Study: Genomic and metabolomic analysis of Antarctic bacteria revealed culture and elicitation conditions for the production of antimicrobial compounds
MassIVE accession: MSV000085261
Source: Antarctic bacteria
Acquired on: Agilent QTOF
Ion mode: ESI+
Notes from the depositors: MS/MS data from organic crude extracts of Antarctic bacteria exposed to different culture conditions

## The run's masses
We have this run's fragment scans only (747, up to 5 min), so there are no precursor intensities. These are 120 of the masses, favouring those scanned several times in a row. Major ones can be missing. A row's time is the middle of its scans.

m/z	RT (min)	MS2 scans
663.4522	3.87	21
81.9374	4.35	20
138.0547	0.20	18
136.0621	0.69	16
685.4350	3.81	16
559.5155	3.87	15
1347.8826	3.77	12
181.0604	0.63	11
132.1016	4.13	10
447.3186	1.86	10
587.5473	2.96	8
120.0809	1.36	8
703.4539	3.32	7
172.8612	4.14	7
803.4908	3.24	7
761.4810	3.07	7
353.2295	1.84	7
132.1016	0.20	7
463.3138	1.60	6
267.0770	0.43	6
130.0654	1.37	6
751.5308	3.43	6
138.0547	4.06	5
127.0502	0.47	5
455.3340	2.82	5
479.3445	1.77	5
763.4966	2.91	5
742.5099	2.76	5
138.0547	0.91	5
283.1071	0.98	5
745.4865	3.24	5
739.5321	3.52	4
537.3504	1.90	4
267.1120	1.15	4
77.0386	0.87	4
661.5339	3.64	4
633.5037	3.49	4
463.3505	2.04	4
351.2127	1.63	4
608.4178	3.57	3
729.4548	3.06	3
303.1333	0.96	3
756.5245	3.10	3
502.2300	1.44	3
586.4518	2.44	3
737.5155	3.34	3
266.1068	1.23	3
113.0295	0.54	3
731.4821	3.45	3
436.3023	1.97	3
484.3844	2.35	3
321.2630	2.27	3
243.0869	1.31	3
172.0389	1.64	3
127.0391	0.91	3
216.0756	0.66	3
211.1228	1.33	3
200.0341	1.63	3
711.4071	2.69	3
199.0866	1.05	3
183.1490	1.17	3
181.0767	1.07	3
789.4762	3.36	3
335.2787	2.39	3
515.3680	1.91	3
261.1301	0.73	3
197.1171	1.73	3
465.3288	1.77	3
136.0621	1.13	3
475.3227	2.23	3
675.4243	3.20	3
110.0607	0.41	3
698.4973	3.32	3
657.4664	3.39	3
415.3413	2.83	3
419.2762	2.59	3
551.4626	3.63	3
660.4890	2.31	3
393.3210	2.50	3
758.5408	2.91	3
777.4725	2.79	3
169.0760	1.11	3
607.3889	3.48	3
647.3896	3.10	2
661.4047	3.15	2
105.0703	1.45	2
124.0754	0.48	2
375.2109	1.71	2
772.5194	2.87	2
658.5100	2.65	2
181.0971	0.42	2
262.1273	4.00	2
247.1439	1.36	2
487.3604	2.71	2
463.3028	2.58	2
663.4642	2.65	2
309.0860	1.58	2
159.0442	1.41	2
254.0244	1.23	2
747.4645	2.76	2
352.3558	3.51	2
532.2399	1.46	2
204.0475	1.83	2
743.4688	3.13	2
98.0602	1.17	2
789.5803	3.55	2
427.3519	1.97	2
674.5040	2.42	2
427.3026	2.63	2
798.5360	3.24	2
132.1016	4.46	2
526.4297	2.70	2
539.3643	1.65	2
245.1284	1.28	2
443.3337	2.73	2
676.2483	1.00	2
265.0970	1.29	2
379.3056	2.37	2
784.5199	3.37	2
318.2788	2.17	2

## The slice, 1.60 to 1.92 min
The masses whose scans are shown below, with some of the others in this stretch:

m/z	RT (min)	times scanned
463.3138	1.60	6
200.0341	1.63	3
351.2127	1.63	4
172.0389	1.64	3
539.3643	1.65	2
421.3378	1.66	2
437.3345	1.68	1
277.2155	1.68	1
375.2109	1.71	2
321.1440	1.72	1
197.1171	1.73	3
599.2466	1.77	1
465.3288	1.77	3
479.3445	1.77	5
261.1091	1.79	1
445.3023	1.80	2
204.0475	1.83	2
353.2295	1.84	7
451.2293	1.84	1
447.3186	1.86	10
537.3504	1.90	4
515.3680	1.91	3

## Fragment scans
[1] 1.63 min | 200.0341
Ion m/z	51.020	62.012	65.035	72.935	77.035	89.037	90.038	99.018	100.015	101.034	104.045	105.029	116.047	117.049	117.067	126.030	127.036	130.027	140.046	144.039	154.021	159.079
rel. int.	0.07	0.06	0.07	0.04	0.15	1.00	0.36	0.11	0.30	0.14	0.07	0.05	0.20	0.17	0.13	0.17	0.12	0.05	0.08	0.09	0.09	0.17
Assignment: The ion is C11H6NO3+. A better scan would help confirm this. Some main peaks are unassigned, so the spectrum may be mixed.

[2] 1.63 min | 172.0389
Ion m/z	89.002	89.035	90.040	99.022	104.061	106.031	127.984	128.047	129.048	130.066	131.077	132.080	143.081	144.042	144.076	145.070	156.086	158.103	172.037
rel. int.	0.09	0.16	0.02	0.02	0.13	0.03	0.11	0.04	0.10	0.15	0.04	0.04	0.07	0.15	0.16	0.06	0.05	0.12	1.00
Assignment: Tentative composition C10H6NO2+. A better scan would help confirm this.

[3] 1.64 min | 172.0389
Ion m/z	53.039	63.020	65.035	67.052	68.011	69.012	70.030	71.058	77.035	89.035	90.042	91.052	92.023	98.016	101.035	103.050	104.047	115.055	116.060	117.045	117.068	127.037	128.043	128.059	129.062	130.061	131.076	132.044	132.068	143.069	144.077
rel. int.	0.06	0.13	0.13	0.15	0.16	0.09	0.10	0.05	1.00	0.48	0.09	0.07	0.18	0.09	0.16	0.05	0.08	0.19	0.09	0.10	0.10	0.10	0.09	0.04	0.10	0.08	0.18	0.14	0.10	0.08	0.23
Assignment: Tentative composition C10H6NO2+. A better scan would help confirm this. Some main peaks are unassigned, so the spectrum may be mixed.

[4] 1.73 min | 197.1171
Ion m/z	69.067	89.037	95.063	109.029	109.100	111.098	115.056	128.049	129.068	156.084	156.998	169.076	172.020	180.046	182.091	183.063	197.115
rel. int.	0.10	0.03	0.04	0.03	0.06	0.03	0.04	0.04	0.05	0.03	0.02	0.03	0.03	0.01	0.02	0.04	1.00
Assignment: Tentative composition C11H17O3+. A better scan would help confirm this.

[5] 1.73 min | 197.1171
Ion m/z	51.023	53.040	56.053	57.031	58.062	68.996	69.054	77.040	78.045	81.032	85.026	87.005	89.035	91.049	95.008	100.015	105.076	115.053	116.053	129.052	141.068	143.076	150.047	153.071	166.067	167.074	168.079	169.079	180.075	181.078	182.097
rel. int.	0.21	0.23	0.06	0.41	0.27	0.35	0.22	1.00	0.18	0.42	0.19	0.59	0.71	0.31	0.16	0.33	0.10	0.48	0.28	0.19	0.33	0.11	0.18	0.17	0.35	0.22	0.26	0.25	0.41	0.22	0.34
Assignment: Tentative composition C11H17O3+. Some main peaks are unassigned, so the spectrum may be mixed.

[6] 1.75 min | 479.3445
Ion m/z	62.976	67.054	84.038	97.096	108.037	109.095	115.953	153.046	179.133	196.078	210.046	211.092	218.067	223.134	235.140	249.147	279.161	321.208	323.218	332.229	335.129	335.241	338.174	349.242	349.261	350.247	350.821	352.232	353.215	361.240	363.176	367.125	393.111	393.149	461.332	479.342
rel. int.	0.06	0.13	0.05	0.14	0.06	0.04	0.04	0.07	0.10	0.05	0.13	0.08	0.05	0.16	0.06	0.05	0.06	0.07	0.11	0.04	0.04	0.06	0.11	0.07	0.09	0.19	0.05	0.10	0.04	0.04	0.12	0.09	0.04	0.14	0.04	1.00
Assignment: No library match. Formula: undetermined. Mass differences fit H2O to 461.332. By mass alone: 67.054 C5H7+.

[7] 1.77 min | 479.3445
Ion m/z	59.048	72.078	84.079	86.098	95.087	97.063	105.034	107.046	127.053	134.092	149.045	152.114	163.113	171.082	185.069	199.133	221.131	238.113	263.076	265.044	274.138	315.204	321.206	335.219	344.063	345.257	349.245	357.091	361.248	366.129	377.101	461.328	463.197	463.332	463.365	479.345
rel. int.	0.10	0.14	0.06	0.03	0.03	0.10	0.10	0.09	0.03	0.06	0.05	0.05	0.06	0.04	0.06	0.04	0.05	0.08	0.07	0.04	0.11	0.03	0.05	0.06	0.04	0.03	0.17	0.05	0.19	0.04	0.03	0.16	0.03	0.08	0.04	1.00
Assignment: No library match. Formula: undetermined. By mass alone: 95.087 C7H11+, 86.098 C5H12N+, 84.079 C5H10N+, 59.048 C3H7O+. Commonly read as 86.098 (leucine or isoleucine immonium), 84.079 (lysine or pipecolate immonium), though other structures fit.

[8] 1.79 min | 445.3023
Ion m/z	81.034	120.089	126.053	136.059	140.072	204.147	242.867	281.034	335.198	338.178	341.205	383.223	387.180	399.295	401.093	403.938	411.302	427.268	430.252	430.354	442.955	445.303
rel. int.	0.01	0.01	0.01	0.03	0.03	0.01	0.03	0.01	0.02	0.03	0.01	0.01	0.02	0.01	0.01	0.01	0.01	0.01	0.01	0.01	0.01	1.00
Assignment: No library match. Formula: undetermined. Mass differences fit CH2O2 to 399.295. By mass alone: 140.072 C7H10NO2+.

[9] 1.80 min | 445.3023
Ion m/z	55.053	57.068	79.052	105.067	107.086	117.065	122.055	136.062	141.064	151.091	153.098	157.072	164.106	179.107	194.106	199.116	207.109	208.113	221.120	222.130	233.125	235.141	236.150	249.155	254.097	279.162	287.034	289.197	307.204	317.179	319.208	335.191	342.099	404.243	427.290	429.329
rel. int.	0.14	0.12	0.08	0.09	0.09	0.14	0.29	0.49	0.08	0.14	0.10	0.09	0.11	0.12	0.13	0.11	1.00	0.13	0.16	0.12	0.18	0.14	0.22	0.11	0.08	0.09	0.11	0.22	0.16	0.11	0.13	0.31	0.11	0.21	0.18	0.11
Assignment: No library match. Formula: undetermined. Mass differences fit H2O to 427.290. By mass alone: 107.086 C8H11+, 57.068 C4H9+, 55.053 C4H7+.

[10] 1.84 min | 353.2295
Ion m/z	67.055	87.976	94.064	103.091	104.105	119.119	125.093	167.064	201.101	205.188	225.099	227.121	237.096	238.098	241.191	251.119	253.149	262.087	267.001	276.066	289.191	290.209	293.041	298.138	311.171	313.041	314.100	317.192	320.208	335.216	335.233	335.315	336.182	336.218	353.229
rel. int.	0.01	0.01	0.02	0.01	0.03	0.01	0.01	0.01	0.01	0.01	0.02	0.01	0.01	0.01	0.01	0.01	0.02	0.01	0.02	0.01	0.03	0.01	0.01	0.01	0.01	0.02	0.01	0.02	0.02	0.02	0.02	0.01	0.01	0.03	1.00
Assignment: Tentative composition C18H34NaO5+. A better scan would help confirm this.

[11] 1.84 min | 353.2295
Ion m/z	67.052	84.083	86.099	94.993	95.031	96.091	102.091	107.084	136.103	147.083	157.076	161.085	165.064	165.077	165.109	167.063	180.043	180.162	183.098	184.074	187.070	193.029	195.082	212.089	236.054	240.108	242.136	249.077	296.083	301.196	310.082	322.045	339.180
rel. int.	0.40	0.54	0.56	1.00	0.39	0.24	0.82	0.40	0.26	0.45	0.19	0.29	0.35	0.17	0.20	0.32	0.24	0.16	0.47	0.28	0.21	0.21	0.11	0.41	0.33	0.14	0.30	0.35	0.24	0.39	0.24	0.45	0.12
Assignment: Tentative composition C18H34NaO5+. A better scan would help confirm this. Some main peaks are unassigned, so the spectrum may be mixed.

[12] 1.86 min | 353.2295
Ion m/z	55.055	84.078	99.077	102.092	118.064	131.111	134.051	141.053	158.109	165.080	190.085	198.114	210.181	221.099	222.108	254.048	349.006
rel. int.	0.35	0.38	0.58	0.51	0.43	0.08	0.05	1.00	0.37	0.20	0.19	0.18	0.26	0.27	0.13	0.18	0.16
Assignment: Tentative composition C18H34NaO5+. A better scan would help confirm this.

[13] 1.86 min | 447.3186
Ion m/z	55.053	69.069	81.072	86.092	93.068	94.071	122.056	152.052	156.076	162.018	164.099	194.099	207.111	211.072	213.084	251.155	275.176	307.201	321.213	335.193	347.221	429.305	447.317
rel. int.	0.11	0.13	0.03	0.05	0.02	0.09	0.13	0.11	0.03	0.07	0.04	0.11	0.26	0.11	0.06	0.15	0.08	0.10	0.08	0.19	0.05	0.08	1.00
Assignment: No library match. Formula: undetermined. Mass differences fit H2O to 429.305. By mass alone: 69.069 C5H9+, 55.053 C4H7+.

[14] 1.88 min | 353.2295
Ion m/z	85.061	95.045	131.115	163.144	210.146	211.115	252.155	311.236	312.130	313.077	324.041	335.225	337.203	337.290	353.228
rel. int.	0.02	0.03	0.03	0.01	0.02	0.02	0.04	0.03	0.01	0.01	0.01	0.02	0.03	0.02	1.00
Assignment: Tentative composition C18H34NaO5+. A better scan would help confirm this.

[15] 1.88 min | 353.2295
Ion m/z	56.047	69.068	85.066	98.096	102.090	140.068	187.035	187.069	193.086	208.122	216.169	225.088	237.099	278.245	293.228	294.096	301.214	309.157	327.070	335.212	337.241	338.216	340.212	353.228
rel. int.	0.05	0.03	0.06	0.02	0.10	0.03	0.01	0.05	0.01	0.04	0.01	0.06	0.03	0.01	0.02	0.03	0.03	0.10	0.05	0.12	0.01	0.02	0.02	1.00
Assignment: Tentative composition C18H34NaO5+. A better scan would help confirm this.

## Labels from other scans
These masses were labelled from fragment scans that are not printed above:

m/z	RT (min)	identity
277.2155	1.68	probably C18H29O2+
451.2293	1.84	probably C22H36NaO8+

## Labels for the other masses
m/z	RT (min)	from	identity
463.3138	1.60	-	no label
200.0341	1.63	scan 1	probably C11H6NO3+ (the spectrum may be mixed)
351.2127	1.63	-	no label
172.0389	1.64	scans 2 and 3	tentatively C10H6NO2+
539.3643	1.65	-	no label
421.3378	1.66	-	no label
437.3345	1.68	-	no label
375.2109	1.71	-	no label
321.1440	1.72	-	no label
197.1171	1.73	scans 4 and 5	tentatively C11H17O3+
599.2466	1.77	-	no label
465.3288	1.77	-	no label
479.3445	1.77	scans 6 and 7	no label
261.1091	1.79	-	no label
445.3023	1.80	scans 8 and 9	no label
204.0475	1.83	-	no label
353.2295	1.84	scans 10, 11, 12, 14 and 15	tentatively C18H34NaO5+
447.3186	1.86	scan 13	no label
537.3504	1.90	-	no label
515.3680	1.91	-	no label